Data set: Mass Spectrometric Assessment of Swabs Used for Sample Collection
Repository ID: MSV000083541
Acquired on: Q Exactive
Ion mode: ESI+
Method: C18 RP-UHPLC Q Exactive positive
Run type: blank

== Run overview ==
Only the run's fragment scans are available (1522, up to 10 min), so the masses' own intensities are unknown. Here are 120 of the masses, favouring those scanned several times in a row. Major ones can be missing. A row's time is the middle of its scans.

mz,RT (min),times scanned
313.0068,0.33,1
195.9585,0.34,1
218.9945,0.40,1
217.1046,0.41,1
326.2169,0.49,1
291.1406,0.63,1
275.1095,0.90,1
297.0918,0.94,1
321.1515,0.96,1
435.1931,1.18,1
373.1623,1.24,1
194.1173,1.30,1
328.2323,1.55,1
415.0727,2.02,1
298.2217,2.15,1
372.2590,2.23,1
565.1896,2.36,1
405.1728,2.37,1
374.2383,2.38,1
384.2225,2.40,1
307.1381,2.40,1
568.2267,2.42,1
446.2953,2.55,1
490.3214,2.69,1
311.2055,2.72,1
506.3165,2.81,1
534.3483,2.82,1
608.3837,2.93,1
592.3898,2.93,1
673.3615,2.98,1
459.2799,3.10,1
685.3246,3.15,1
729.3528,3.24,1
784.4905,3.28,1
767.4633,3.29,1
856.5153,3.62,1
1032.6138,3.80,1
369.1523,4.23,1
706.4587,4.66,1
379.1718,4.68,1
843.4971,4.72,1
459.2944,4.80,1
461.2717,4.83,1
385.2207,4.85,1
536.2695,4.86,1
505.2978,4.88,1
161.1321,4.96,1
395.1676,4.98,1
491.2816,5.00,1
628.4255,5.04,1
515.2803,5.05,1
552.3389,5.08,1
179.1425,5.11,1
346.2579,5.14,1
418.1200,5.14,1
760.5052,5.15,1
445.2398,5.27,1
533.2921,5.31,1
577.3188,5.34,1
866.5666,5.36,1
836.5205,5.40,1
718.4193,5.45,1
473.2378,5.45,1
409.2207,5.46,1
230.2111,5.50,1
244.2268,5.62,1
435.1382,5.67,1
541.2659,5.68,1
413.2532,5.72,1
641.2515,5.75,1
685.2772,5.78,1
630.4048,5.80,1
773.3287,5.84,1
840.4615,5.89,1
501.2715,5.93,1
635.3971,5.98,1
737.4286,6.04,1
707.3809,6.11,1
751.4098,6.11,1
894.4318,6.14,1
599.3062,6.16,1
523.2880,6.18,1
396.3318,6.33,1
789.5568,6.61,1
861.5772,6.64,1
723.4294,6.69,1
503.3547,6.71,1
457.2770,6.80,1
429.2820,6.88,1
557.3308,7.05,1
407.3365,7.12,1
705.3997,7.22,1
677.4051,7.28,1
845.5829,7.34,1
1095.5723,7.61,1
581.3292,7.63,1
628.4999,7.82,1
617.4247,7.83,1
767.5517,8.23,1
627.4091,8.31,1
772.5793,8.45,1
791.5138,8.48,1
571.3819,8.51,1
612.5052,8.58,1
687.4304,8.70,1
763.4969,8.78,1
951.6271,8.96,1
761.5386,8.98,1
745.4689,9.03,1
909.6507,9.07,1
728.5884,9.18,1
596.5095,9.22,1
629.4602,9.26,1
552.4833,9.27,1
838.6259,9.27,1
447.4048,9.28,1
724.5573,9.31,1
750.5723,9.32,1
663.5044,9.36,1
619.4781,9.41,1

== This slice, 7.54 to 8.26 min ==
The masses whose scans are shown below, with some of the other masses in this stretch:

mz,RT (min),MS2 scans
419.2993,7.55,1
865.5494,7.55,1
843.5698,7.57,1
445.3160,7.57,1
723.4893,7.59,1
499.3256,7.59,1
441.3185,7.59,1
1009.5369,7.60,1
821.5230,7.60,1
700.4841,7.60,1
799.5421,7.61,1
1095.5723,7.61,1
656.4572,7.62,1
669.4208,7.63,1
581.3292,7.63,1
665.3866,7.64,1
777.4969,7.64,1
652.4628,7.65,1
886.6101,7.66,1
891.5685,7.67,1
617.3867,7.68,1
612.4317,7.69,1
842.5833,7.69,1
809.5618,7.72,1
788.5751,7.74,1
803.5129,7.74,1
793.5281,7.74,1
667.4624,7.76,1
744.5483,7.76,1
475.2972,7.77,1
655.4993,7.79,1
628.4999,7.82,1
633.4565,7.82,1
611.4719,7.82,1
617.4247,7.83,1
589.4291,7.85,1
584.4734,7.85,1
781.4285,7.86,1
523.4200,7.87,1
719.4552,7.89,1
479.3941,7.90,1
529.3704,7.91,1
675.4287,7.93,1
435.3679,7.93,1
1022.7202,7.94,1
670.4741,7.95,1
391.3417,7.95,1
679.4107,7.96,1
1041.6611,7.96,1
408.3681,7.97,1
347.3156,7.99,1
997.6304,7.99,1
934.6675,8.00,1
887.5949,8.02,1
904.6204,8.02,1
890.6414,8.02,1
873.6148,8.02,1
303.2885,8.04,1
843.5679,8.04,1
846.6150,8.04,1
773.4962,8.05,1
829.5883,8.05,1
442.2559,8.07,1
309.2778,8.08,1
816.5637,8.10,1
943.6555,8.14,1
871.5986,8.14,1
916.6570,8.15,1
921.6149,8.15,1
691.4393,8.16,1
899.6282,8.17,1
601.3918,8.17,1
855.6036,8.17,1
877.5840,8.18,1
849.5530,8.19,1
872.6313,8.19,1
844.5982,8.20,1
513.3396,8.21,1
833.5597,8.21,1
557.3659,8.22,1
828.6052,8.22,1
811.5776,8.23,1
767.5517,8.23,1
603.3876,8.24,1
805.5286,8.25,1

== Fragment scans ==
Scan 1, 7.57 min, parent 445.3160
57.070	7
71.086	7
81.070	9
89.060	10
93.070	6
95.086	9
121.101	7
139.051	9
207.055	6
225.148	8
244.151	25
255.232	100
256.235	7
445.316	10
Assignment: Small ions: 121.101 C9H13+, 95.086 C7H11+, 93.070 C7H9+, 89.060 C4H9O2+, 81.070 C6H9+, 71.086 C5H11+, 57.070 C4H9+. Ranked ion formulas (unconfirmed): C24H45O7+, score 0.42.

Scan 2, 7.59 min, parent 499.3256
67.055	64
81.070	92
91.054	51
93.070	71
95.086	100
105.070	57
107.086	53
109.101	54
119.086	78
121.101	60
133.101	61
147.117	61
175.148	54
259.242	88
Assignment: Tentative composition C27H47O8+. Confidence 0.56.
Peaks: 259.242 C19H31+ | 175.148 C13H19+ | 147.117 C11H15+ | 121.101 C9H13+ | 119.086 C9H11+ | 109.101 C8H13+ | 107.086 C8H11+ | 105.070 C8H9+ | 95.086 C7H11+ | 93.070 C7H9+ | 91.054 C7H7+ | 81.070 C6H9+ | 67.055 C5H7+

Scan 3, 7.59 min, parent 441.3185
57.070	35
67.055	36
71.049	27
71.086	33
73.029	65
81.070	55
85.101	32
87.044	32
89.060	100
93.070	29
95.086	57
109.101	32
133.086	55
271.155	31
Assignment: Small ions: 109.101 C8H13+, 95.086 C7H11+, 93.070 C7H9+, 89.060 C4H9O2+, 87.044 C4H7O2+, 85.101 C6H13+, 81.070 C6H9+, 73.029 C3H5O2+, 71.086 C5H11+, 71.049 C4H7O+, 67.055 C5H7+, 57.070 C4H9+. Commonly read as 89.060 (polyethylene glycol unit), though other structures fit. Ranked ion formulas (unconfirmed): C25H45O6+, score 0.40. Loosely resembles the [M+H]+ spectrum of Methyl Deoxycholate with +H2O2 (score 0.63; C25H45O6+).

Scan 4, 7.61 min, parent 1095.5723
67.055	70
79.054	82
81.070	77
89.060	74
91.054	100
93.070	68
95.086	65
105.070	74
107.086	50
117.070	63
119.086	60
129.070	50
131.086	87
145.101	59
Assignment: Small ions: 145.101 C11H13+, 129.070 C10H9+, 119.086 C9H11+, 117.070 C9H9+, 107.086 C8H11+, 105.070 C8H9+, 95.086 C7H11+, 93.070 C7H9+, 91.054 C7H7+, 89.060 C4H9O2+, 81.070 C6H9+, 79.054 C6H7+, 67.055 C5H7+. Commonly read as 91.054 (benzyl or tropylium), 89.060 (polyethylene glycol unit), though other structures fit.

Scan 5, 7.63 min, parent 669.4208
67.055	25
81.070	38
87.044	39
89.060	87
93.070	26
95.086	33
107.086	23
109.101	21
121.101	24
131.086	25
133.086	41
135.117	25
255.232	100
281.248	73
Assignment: Ranked ion formulas (unconfirmed): C36H61O11+, score 0.68. If right, neutral C36H60O11, [M+H]+. Under C36H61O11+: assigned ions: 281.248 C18H33O2+, 255.232 C16H31O2+, 135.117 C10H15+, 121.101 C9H13+, 109.101 C8H13+, 107.086 C8H11+, 95.086 C7H11+, 93.070 C7H9+, 89.060 C4H9O2+, 87.044 C4H7O2+, 81.070 C6H9+, 67.055 C5H7+.

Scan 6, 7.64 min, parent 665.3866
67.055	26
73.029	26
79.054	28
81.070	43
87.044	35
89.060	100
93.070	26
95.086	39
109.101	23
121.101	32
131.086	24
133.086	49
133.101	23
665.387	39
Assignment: Small ions: 121.101 C9H13+, 109.101 C8H13+, 95.086 C7H11+, 93.070 C7H9+, 89.060 C4H9O2+, 87.044 C4H7O2+, 81.070 C6H9+, 79.054 C6H7+, 73.029 C3H5O2+, 67.055 C5H7+. Commonly read as 89.060 (polyethylene glycol unit), though other structures fit. Ranked ion formulas (unconfirmed): C36H57O11+, score 0.18.

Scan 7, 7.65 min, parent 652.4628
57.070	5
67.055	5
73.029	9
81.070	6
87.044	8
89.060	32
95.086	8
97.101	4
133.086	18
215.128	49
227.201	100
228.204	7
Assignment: C33H66NO11+; most likely C33H62O11 as [M+NH4]+. No structure assigned. Confidence 0.92. Likely class: Fatty Acyls.
Candidates for C33H62O11 [M+NH4]+, with the chance of each: CCCCCCCCCCCC(=O)OCCOCCOCCOCCOCCOCCOC(=O)CCCCCCCC(=O)O (in silico) 14% | something else 86%
Peaks: 227.201 C14H27O2+ | 215.128 C11H19O4+ | 97.101 C7H13+ | 95.086 C7H11+ | 89.060 C4H9O2+ | 87.044 C4H7O2+ | 81.070 C6H9+ | 73.029 C3H5O2+ | 67.055 C5H7+ | 57.070 C4H9+

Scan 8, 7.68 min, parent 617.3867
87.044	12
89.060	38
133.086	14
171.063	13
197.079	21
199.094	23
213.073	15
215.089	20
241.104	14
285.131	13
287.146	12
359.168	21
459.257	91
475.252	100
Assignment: Tentative composition C30H58NaO11+. Confidence 0.59.
Peaks: 475.252 C21H40NaO10+ (C9H18O lost) | 459.257 C21H40NaO9+ (C9H18O2 lost) | 359.168 C15H28NaO8+ | 287.146 C12H24NaO6+ | 285.131 C12H22NaO6+ | 241.104 C10H18NaO5+ | 215.089 C8H16NaO5+ | 213.073 C8H14NaO5+ | 199.094 C8H16NaO4+ | 197.079 C8H14NaO4+ | 171.063 C6H12NaO4+ | 89.060 C4H9O2+ | 87.044 C4H7O2+

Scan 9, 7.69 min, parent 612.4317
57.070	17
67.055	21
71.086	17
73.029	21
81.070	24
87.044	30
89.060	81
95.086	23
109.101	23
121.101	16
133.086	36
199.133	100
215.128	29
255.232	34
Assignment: Small ions: 121.101 C9H13+, 109.101 C8H13+, 95.086 C7H11+, 89.060 C4H9O2+, 87.044 C4H7O2+, 81.070 C6H9+, 73.029 C3H5O2+, 71.086 C5H11+, 67.055 C5H7+, 57.070 C4H9+. Commonly read as 89.060 (polyethylene glycol unit), though other structures fit. Ranked ion formulas (unconfirmed): C30H62NO11+, score 0.39.

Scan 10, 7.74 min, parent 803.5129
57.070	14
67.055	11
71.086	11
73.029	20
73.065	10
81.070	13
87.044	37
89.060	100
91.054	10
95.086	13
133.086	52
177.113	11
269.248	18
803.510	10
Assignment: C40H76NaO14+; most likely C40H76O14 as [M+Na]+. No structure assigned. This ion alone may not settle the call. Confidence 0.75.
Peaks: 803.510 C40H76NaO14+ (precursor) | 269.248 C17H33O2+ | 95.086 C7H11+ | 91.054 C7H7+ | 89.060 C4H9O2+ | 87.044 C4H7O2+ | 81.070 C6H9+ | 73.065 C4H9O+ | 73.029 C3H5O2+ | 71.086 C5H11+ | 67.055 C5H7+ | 57.070 C4H9+

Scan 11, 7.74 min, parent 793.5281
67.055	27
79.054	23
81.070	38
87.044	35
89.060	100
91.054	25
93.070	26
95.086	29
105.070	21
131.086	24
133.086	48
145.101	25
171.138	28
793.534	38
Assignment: Small ions: 145.101 C11H13+, 105.070 C8H9+, 95.086 C7H11+, 93.070 C7H9+, 91.054 C7H7+, 89.060 C4H9O2+, 87.044 C4H7O2+, 81.070 C6H9+, 79.054 C6H7+, 67.055 C5H7+. Commonly read as 91.054 (benzyl or tropylium), 89.060 (polyethylene glycol unit), though other structures fit.

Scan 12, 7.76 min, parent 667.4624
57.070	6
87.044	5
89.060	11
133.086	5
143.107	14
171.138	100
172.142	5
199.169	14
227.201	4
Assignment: Tentatively CCCCC(CC)C(=O)OCCOCCOCCOCCOCCOCCOCCOCCOCCOC(=O)C(CC)CCCC or a related isomer (C34H66O12, [M+H]+). Confidence 0.50.
Peaks: 227.201 C14H27O2+ | 199.169 C12H23O2+ | 171.138 C10H19O2+ | 143.107 C8H15O2+ | 89.060 C4H9O2+ | 87.044 C4H7O2+ | 57.070 C4H9+

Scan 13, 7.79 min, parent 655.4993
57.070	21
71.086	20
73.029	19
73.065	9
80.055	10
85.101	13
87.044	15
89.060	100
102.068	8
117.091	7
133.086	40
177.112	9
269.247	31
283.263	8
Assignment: Tentatively CCCCCCCCCCCCCCOCCOCCOCCOCCOCCOCCOCCOCCOCCOCCO or a related isomer (C34H70O11, [M+H]+). Confidence 0.64. Likely class: Organooxygen compounds.
Peaks: 283.263 C18H35O2+ | 269.247 C17H33O2+ | 117.091 C6H13O2+ | 89.060 C4H9O2+ | 87.044 C4H7O2+ | 85.101 C6H13+ | 73.065 C4H9O+ | 73.029 C3H5O2+ | 71.086 C5H11+ | 57.070 C4H9+

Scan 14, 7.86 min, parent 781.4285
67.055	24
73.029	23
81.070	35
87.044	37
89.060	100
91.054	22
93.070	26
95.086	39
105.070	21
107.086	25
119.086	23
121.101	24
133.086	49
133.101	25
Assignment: Small ions: 121.101 C9H13+, 119.086 C9H11+, 107.086 C8H11+, 105.070 C8H9+, 95.086 C7H11+, 93.070 C7H9+, 91.054 C7H7+, 89.060 C4H9O2+, 87.044 C4H7O2+, 81.070 C6H9+, 73.029 C3H5O2+, 67.055 C5H7+. Commonly read as 91.054 (benzyl or tropylium), 89.060 (polyethylene glycol unit), though other structures fit.

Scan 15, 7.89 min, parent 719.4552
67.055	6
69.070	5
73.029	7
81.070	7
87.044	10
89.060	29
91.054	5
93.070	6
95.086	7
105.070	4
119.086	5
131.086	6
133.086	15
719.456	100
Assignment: Small ions: 119.086 C9H11+, 105.070 C8H9+, 95.086 C7H11+, 93.070 C7H9+, 91.054 C7H7+, 89.060 C4H9O2+, 87.044 C4H7O2+, 81.070 C6H9+, 73.029 C3H5O2+, 69.070 C5H9+, 67.055 C5H7+. Commonly read as 91.054 (benzyl or tropylium), 89.060 (polyethylene glycol unit), though other structures fit. Ranked ion formulas (unconfirmed): C37H67O13+, score 0.24.

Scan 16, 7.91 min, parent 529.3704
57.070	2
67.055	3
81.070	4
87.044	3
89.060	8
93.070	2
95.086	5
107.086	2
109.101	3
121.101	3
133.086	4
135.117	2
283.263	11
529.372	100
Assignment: Small ions: 135.117 C10H15+, 121.101 C9H13+, 109.101 C8H13+, 107.086 C8H11+, 95.086 C7H11+, 93.070 C7H9+, 89.060 C4H9O2+, 87.044 C4H7O2+, 81.070 C6H9+, 67.055 C5H7+, 57.070 C4H9+. Commonly read as 89.060 (polyethylene glycol unit), though other structures fit. Ranked ion formulas (unconfirmed): C29H53O8+, score 0.20.

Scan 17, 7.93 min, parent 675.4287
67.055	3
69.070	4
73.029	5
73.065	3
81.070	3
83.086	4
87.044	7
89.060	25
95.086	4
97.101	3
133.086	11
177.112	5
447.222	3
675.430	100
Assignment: Small ions: 97.101 C7H13+, 95.086 C7H11+, 89.060 C4H9O2+, 87.044 C4H7O2+, 83.086 C6H11+, 81.070 C6H9+, 73.065 C4H9O+, 73.029 C3H5O2+, 69.070 C5H9+, 67.055 C5H7+. Commonly read as 89.060 (polyethylene glycol unit), though other structures fit. Ranked ion formulas (unconfirmed): C35H63O12+, score 0.39.

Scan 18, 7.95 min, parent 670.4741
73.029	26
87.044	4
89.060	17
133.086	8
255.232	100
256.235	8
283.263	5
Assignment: Small ions: 89.060 C4H9O2+, 73.029 C3H5O2+. Commonly read as 89.060 (polyethylene glycol unit), though other structures fit. Ranked ion formulas (unconfirmed): C33H68NO12+, score 0.32.

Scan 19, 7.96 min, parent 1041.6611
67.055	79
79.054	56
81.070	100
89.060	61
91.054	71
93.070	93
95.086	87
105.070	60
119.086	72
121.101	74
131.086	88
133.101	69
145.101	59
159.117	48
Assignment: Small ions: 159.117 C12H15+, 145.101 C11H13+, 121.101 C9H13+, 119.086 C9H11+, 105.070 C8H9+, 95.086 C7H11+, 93.070 C7H9+, 91.054 C7H7+, 89.060 C4H9O2+, 81.070 C6H9+, 79.054 C6H7+, 67.055 C5H7+. Commonly read as 91.054 (benzyl or tropylium), 89.060 (polyethylene glycol unit), though other structures fit.

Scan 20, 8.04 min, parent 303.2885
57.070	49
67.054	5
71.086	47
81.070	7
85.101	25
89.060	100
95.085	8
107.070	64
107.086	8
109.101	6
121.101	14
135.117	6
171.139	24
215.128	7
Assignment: Tentatively 2-(2-tetradecoxyethoxy)ethanol, CCCCCCCCCCCCCCOCCOCCO or a related isomer (C18H38O3, [M+H]+). Confidence 0.55. Likely class: Organooxygen compounds.
Peaks: 135.117 C10H15+ | 121.101 C9H13+ | 109.101 C8H13+ | 107.086 C8H11+ | 107.070 C4H11O3+ (C14H28 lost) | 95.085 C7H11+ | 85.101 C6H13+ | 81.070 C6H9+ | 71.086 C5H11+ | 67.054 C5H7+ | 57.070 C4H9+

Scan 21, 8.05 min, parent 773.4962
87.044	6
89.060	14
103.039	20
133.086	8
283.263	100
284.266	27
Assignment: Small ions: 103.039 C4H7O3+, 89.060 C4H9O2+, 87.044 C4H7O2+.

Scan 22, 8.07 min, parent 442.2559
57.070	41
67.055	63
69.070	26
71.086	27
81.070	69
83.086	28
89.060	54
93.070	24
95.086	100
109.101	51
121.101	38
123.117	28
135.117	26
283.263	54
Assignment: Tentative composition C24H37NNaO5+. This ion alone may not settle the call. Confidence 0.59.
Peaks: 283.263 C18H35O2+ (C6H2NNaO3 lost) | 135.117 C10H15+ | 123.117 C9H15+ | 121.101 C9H13+ | 109.101 C8H13+ | 95.086 C7H11+ | 93.070 C7H9+ | 83.086 C6H11+ | 81.070 C6H9+ | 71.086 C5H11+ | 69.070 C5H9+ | 67.055 C5H7+ | 57.070 C4H9+

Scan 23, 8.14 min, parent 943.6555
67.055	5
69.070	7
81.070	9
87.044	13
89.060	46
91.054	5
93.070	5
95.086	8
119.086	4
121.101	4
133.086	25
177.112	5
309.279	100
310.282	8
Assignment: Small ions: 95.086 C7H11+, 93.070 C7H9+, 91.054 C7H7+, 89.060 C4H9O2+, 87.044 C4H7O2+, 81.070 C6H9+, 69.070 C5H9+, 67.055 C5H7+. Commonly read as 89.060 (polyethylene glycol unit), though other structures fit.

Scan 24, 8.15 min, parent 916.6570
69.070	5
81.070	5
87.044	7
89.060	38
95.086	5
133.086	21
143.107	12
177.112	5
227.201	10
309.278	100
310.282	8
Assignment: Likely CCCCCCCCC=CCCCCCCCC(=O)OCCOCCOCCOCCOCCOCCOCCOCCOCCOCCOCCOCCOCCOCCO or a close isomer (C46H90O16, [M+NH4]+). Confidence 0.72.
Peaks: 309.278 C20H37O2+ | 227.201 C14H27O2+ | 143.107 C8H15O2+ | 95.086 C7H11+ | 89.060 C4H9O2+ | 87.044 C4H7O2+ | 81.070 C6H9+ | 69.070 C5H9+

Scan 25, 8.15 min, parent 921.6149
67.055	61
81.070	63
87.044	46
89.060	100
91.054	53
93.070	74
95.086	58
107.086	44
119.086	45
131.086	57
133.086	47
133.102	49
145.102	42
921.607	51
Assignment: Appears at about the same time as scan 24, and together they fit one molecule, C46H90O16, as [M+NH4]+ there and [M+Na]+ here. Without that clue: Small ions: 145.102 C11H13+, 119.086 C9H11+, 107.086 C8H11+, 95.086 C7H11+, 93.070 C7H9+, 91.054 C7H7+, 89.060 C4H9O2+, 87.044 C4H7O2+, 81.070 C6H9+, 67.055 C5H7+. Commonly read as 91.054 (benzyl or tropylium), 89.060 (polyethylene glycol unit), though other structures fit.

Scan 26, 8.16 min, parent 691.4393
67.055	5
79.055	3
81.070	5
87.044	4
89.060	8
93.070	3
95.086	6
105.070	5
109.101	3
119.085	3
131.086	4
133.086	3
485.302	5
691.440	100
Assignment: Tentatively CCCCCCCCCCCCCCCC(=O)OCCOCCOCCOCCOCCOCCOCCOCCOCCO or a related isomer (C34H68O11, [M+K]+). This ion alone may not settle the call. Confidence 0.51.
Peaks: 691.440 C34H68KO11+ (precursor) | 119.085 C9H11+ | 109.101 C8H13+ | 105.070 C8H9+ | 95.086 C7H11+ | 93.070 C7H9+ | 89.060 C4H9O2+ | 87.044 C4H7O2+ | 81.070 C6H9+ | 79.055 C6H7+ | 67.055 C5H7+

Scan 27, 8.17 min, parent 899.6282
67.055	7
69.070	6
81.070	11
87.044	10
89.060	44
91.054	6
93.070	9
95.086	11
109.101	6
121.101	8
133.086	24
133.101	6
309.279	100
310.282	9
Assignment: Elutes with scan 24, and together they fit one molecule, C46H90O16, as [M+NH4]+ there and [M+H]+ here. That would make the ion C46H91O16+.
Peaks: 309.279 C20H37O2+ | 121.101 C9H13+ | 109.101 C8H13+ | 95.086 C7H11+ | 93.070 C7H9+ | 91.054 C7H7+ | 89.060 C4H9O2+ | 87.044 C4H7O2+ | 81.070 C6H9+ | 69.070 C5H9+ | 67.055 C5H7+

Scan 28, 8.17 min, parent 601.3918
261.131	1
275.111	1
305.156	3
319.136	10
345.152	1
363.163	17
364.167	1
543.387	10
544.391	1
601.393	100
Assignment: Likely CCCCCCCCCCCCCCCC(=O)OCCOCCOCCOCCOCCOCCOCC(=O)O or a close isomer (C30H58O10, [M+Na]+). Confidence 0.73.
Peaks: 601.393 C30H58NaO10+ (precursor) | 363.163 C14H28NaO9+ | 345.152 C14H26NaO8+ | 319.136 C12H24NaO8+ | 305.156 C12H26NaO7+ | 275.111 C10H20NaO7+ | 261.131 C10H22NaO6+

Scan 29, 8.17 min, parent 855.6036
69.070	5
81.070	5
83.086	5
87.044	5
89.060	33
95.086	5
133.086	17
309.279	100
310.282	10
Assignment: Tentative composition C44H87O15+. Confidence 0.61.
Candidates for C44H86O15 [M+H]+, with the chance of each: CCCCCCCCC=CCCCCCCCC(=O)OCCOCCOCCOCCOCCOCCOCCOCCOCCOCCOCCOCCOCCO (in silico) 19% | something else 81%
Peaks: 309.279 C20H37O2+ | 95.086 C7H11+ | 89.060 C4H9O2+ | 87.044 C4H7O2+ | 83.086 C6H11+ | 81.070 C6H9+ | 69.070 C5H9+

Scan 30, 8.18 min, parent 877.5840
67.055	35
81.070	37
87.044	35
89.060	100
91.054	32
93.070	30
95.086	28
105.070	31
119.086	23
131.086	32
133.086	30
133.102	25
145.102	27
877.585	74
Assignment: Tentative composition C44H86NaO15+. This ion alone may not settle the call. Confidence 0.68.
Peaks: 877.585 C44H86NaO15+ (precursor) | 145.102 C11H13+ | 119.086 C9H11+ | 105.070 C8H9+ | 95.086 C7H11+ | 93.070 C7H9+ | 91.054 C7H7+ | 89.060 C4H9O2+ | 87.044 C4H7O2+ | 81.070 C6H9+ | 67.055 C5H7+

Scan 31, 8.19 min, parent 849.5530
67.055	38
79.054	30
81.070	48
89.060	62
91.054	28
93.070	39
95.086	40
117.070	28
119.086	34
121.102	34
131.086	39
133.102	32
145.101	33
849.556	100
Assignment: Tentatively CCCCCCCCCC(=O)OCCOCCOCCOCCOCCOCCOCCOCCOCCOCCOCCOCCOC(=O)CCCCCCC or a related isomer (C42H82O15, [M+Na]+). This ion alone may not settle the call. Confidence 0.52.
Peaks: 849.556 C42H82NaO15+ (precursor) | 145.101 C11H13+ | 121.102 C9H13+ | 119.086 C9H11+ | 117.070 C9H9+ | 95.086 C7H11+ | 93.070 C7H9+ | 91.054 C7H7+ | 89.060 C4H9O2+ | 81.070 C6H9+ | 79.054 C6H7+ | 67.055 C5H7+

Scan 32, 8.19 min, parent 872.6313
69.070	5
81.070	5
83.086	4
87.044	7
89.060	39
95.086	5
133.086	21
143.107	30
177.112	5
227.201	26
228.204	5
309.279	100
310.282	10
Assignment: C44H90NO15+; most likely C44H86O15 as [M+NH4]+. No structure assigned. Confidence 0.70.
Candidates for C44H86O15 [M+NH4]+, with the chance of each: CCCCCCCCC=CCCCCCCCC(=O)OCCOCCOCCOCCOCCOCCOCCOCCOCCOCCOCCOCCOCCO (in silico) 19% | something else 81%
Peaks: 309.279 C20H37O2+ | 227.201 C14H27O2+ | 143.107 C8H15O2+ | 95.086 C7H11+ | 89.060 C4H9O2+ | 87.044 C4H7O2+ | 83.086 C6H11+ | 81.070 C6H9+ | 69.070 C5H9+

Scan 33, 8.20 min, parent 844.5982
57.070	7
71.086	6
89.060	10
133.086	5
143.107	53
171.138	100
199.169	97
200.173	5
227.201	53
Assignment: Comes out with scan 31, and together they fit one molecule, C42H82O15, as [M+Na]+ there and [M+NH4]+ here. Tentatively CCCCCCCCCC(=O)OCCOCCOCCOCCOCCOCCOCCOCCOCCOCCOCCOCCOC(=O)CCCCCCC or a related isomer (C42H82O15, [M+NH4]+). Confidence 0.52.
Candidates for C42H82O15 [M+NH4]+, with the chance of each: CCCCCCCCCC(=O)OCCOCCOCCOCCOCCOCCOCCOCCOCCOCCOCCOCCOC(=O)CCCCCCC 31% | CCCCCCCCCC(=O)OCCOCCOCCOCCOCCOCCOCCOCCOCCOCCOCCOCCOC(=O)C(CC)CCCC 15% | CCCCCCCCCCCC(=O)OCCOCCOCCOCCOCCOCCOCCOCCOCCOCCOCCOCCOC(=O)CCCCC 6% | something else 48%
Peaks: 227.201 C14H27O2+ | 199.169 C12H23O2+ | 171.138 C10H19O2+ | 143.107 C8H15O2+ | 89.060 C4H9O2+ | 71.086 C5H11+ | 57.070 C4H9+

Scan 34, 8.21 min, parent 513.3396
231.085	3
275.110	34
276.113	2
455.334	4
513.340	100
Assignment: Likely CCCCCCCCCCCCCCCC(=O)OCCOCCOCCOCCOCC(=O)O or a close isomer (C26H50O8, [M+Na]+). Confidence 0.78. Likely class: Carboxylic acids and derivatives.
Peaks: 513.340 C26H50NaO8+ (precursor) | 455.334 C24H48NaO6+ (C2H2O2 lost) | 275.110 C10H20NaO7+ | 231.085 C8H16NaO6+

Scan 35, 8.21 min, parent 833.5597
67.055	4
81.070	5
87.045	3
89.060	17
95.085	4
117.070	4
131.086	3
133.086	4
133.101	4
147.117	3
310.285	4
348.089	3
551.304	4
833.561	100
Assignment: Tentative composition C42H82NaO14+. This ion alone may not settle the call. Confidence 0.58.
Peaks: 833.561 C42H82NaO14+ (precursor) | 551.304 C24H48NaO12+ | 147.117 C11H15+ | 117.070 C9H9+ | 95.085 C7H11+ | 89.060 C4H9O2+ | 87.045 C4H7O2+ | 81.070 C6H9+ | 67.055 C5H7+

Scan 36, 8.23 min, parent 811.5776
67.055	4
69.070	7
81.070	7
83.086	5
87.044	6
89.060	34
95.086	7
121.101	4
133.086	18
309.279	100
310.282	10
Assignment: Tentatively CCCCCCCCC=CCCCCCCCC(=O)OCCOCCOCCOCCOCCOCCOCCOCCOCCOCCOCCOCCO or a related isomer (C42H82O14, [M+H]+). Confidence 0.62.
Peaks: 309.279 C20H37O2+ | 121.101 C9H13+ | 95.086 C7H11+ | 89.060 C4H9O2+ | 87.044 C4H7O2+ | 83.086 C6H11+ | 81.070 C6H9+ | 69.070 C5H9+ | 67.055 C5H7+

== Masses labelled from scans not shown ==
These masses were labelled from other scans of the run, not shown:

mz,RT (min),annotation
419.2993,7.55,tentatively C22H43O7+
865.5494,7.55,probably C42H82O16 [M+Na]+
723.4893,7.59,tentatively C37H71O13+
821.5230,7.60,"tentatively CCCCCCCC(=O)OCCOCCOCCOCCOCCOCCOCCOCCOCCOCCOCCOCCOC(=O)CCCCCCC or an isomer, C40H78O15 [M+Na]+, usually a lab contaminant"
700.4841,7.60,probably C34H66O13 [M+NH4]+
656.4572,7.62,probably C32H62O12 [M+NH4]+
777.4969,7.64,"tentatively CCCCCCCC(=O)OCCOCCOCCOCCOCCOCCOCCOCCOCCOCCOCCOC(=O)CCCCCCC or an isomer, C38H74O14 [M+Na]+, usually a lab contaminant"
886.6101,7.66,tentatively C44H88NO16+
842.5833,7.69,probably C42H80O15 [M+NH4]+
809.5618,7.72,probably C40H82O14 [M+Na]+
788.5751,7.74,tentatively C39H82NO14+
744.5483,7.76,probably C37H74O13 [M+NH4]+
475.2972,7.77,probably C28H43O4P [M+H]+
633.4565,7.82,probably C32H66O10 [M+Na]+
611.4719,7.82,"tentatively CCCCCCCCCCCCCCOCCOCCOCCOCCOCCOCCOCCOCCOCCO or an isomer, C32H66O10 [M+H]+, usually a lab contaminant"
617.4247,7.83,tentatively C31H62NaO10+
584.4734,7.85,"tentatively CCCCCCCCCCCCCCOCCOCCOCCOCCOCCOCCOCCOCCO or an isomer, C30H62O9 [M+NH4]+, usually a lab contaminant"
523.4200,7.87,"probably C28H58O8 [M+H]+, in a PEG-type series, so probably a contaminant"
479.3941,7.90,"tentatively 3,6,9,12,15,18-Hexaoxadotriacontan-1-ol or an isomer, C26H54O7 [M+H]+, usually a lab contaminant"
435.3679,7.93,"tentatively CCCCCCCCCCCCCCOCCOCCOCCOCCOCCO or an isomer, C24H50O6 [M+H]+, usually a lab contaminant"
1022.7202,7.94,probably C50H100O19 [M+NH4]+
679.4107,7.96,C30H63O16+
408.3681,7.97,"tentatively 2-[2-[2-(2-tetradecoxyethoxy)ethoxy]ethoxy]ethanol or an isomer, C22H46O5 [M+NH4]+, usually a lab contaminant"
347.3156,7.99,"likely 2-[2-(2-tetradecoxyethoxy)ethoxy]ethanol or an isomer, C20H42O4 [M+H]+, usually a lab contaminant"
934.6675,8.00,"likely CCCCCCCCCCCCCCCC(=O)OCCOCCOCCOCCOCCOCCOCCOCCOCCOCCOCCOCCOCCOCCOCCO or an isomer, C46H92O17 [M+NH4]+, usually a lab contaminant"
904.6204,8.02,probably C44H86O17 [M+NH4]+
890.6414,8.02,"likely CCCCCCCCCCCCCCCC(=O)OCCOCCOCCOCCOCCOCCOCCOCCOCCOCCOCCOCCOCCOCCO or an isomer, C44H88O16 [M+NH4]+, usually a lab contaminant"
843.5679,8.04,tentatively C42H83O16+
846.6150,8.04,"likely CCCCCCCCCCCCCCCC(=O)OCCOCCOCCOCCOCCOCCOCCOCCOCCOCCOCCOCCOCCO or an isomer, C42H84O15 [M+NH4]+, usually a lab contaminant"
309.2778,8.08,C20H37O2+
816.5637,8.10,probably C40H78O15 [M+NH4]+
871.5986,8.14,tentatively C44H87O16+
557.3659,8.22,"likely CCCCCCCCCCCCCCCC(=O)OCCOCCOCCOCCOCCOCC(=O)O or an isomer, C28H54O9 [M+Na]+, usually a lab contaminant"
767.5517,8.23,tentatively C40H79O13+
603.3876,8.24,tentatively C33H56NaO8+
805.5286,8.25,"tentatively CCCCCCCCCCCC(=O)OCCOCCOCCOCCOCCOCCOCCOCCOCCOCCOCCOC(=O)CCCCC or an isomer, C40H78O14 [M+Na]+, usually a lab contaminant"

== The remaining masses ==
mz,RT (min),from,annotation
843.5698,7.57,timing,probably [M+H]+ of the molecule that gives 865.5494 (C42H82O16)
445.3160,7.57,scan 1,unknown
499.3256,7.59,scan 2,tentatively C27H47O8+
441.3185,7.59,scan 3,unknown
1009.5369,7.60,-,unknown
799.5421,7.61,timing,"probably [M+H]+ of the molecule that gives 821.5230 (C40H78O15), usually a lab contaminant"
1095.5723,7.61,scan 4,unknown
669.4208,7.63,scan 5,unknown
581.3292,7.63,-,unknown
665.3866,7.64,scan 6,unknown
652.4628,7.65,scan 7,probably C33H62O11 [M+NH4]+
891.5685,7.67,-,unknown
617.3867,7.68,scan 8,tentatively C30H58NaO11+
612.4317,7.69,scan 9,unknown
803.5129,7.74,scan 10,probably C40H76O14 [M+Na]+
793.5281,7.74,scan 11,unknown
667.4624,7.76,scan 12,"tentatively CCCCC(CC)C(=O)OCCOCCOCCOCCOCCOCCOCCOCCOCCOC(=O)C(CC)CCCC or an isomer, C34H66O12 [M+H]+, usually a lab contaminant"
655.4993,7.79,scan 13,"tentatively CCCCCCCCCCCCCCOCCOCCOCCOCCOCCOCCOCCOCCOCCOCCO or an isomer, C34H70O11 [M+H]+, usually a lab contaminant"
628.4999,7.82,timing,"probably [M+NH4]+ of the molecule that gives 611.4719 (tentatively CCCCCCCCCCCCCCOCCOCCOCCOCCOCCOCCOCCOCCOCCO or an isomer), usually a lab contaminant"
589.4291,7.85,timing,"probably [M+Na]+ of the molecule that gives 584.4734 (tentatively CCCCCCCCCCCCCCOCCOCCOCCOCCOCCOCCOCCOCCO or an isomer), usually a lab contaminant"
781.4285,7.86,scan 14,unknown
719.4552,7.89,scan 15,unknown
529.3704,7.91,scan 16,unknown
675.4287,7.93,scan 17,unknown
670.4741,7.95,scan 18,unknown
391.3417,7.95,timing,"probably [M+H]+ of the molecule that gives 408.3681 (C22H46O5), usually a lab contaminant"
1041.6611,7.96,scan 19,unknown
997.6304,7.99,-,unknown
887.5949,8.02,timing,probably [M+H]+ of the molecule that gives 904.6204 (C44H86O17)
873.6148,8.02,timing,"probably [M+H]+ of the molecule that gives 890.6414 (C44H88O16), usually a lab contaminant"
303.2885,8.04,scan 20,"tentatively 2-(2-tetradecoxyethoxy)ethanol or an isomer, C18H38O3 [M+H]+, usually a lab contaminant"
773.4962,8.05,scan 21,unknown
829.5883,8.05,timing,"probably [M+H]+ of the molecule that gives 846.6150 (C42H84O15), usually a lab contaminant"
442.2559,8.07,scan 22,tentatively C24H37NNaO5+
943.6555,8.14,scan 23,unknown
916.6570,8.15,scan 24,"likely CCCCCCCCC=CCCCCCCCC(=O)OCCOCCOCCOCCOCCOCCOCCOCCOCCOCCOCCOCCOCCOCCO or an isomer, C46H90O16 [M+NH4]+, usually a lab contaminant"
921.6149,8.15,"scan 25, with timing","probably [M+Na]+ of the molecule that gives 916.6570 (C46H90O16), usually a lab contaminant"
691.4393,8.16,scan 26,"tentatively CCCCCCCCCCCCCCCC(=O)OCCOCCOCCOCCOCCOCCOCCOCCOCCO or an isomer, C34H68O11 [M+K]+, usually a lab contaminant"
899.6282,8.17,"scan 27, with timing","probably [M+H]+ of the molecule that gives 916.6570 (C46H90O16), usually a lab contaminant"
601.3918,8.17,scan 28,"likely CCCCCCCCCCCCCCCC(=O)OCCOCCOCCOCCOCCOCCOCC(=O)O or an isomer, C30H58O10 [M+Na]+, usually a lab contaminant"
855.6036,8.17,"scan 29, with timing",probably [M+H]+ of the molecule that gives 872.6313 (C44H86O15)
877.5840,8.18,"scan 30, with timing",probably [M+Na]+ of the molecule that gives 872.6313 (C44H86O15)
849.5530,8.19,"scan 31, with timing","probably [M+Na]+ of the molecule that gives 844.5982 (C42H82O15), usually a lab contaminant"
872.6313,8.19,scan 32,probably C44H86O15 [M+NH4]+
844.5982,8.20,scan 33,"tentatively CCCCCCCCCC(=O)OCCOCCOCCOCCOCCOCCOCCOCCOCCOCCOCCOCCOC(=O)CCCCCCC or an isomer, C42H82O15 [M+NH4]+, usually a lab contaminant"
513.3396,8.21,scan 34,"likely CCCCCCCCCCCCCCCC(=O)OCCOCCOCCOCCOCC(=O)O or an isomer, C26H50O8 [M+Na]+, usually a lab contaminant"
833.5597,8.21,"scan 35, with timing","probably [M+Na]+ of the molecule that gives 811.5776 (C42H82O14), usually a lab contaminant"
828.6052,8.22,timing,"probably [M+NH4]+ of the molecule that gives 811.5776 (C42H82O14), usually a lab contaminant"
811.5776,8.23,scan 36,"tentatively CCCCCCCCC=CCCCCCCCC(=O)OCCOCCOCCOCCOCCOCCOCCOCCOCCOCCOCCOCCO or an isomer, C42H82O14 [M+H]+, usually a lab contaminant"

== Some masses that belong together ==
- At 7.55 min, 2 masses probably come from one molecule, C42H82O16: 865.5494 [M+Na]+ and 843.5698 [M+H]+.
- At 7.60 min, 2 masses probably come from one molecule, tentatively CCCCCCCC(=O)OCCOCCOCCOCCOCCOCCOCCOCCOCCOCCOCCOCCOC(=O)CCCCCCC or an isomer (C40H78O15), usually a lab contaminant: 821.5230 [M+Na]+ and 799.5421 [M+H]+.
- At 7.82 min, 2 masses probably come from one molecule, tentatively CCCCCCCCCCCCCCOCCOCCOCCOCCOCCOCCOCCOCCOCCO or an isomer (C32H66O10), usually a lab contaminant: 611.4719 [M+H]+ and 628.4999 [M+NH4]+.
- At 7.85 min, 2 masses probably come from one molecule, tentatively CCCCCCCCCCCCCCOCCOCCOCCOCCOCCOCCOCCOCCO or an isomer (C30H62O9), usually a lab contaminant: 584.4734 [M+NH4]+ and 589.4291 [M+Na]+.
- At 7.97 min, 2 masses probably come from one molecule, tentatively 2-[2-[2-(2-tetradecoxyethoxy)ethoxy]ethoxy]ethanol or an isomer (C22H46O5), usually a lab contaminant: 408.3681 [M+NH4]+ and 391.3417 [M+H]+.
- At 8.02 min, 2 masses probably come from one molecule, C44H86O17: 904.6204 [M+NH4]+ and 887.5949 [M+H]+.
- At 8.02 min, 2 masses probably come from one molecule, likely CCCCCCCCCCCCCCCC(=O)OCCOCCOCCOCCOCCOCCOCCOCCOCCOCCOCCOCCOCCOCCO or an isomer (C44H88O16), usually a lab contaminant: 890.6414 [M+NH4]+ and 873.6148 [M+H]+.
- At 8.04 min, 2 masses probably come from one molecule, likely CCCCCCCCCCCCCCCC(=O)OCCOCCOCCOCCOCCOCCOCCOCCOCCOCCOCCOCCOCCO or an isomer (C42H84O15), usually a lab contaminant: 846.6150 [M+NH4]+ and 829.5883 [M+H]+.
- At 8.15 min, 3 masses probably come from one molecule, likely CCCCCCCCC=CCCCCCCCC(=O)OCCOCCOCCOCCOCCOCCOCCOCCOCCOCCOCCOCCOCCOCCO or an isomer (C46H90O16), usually a lab contaminant: 916.6570 [M+NH4]+, 899.6282 [M+H]+ and 921.6149 [M+Na]+.
- At 8.19 min, 3 masses probably come from one molecule, C44H86O15: 872.6313 [M+NH4]+, 855.6036 [M+H]+ and 877.5840 [M+Na]+.
- At 8.20 min, 2 masses probably come from one molecule, tentatively CCCCCCCCCC(=O)OCCOCCOCCOCCOCCOCCOCCOCCOCCOCCOCCOCCOC(=O)CCCCCCC or an isomer (C42H82O15), usually a lab contaminant: 844.5982 [M+NH4]+ and 849.5530 [M+Na]+.
- At 8.23 min, 3 masses probably come from one molecule, tentatively CCCCCCCCC=CCCCCCCCC(=O)OCCOCCOCCOCCOCCOCCOCCOCCOCCOCCOCCOCCO or an isomer (C42H82O14), usually a lab contaminant: 811.5776 [M+H]+, 833.5597 [M+Na]+ and 828.6052 [M+NH4]+.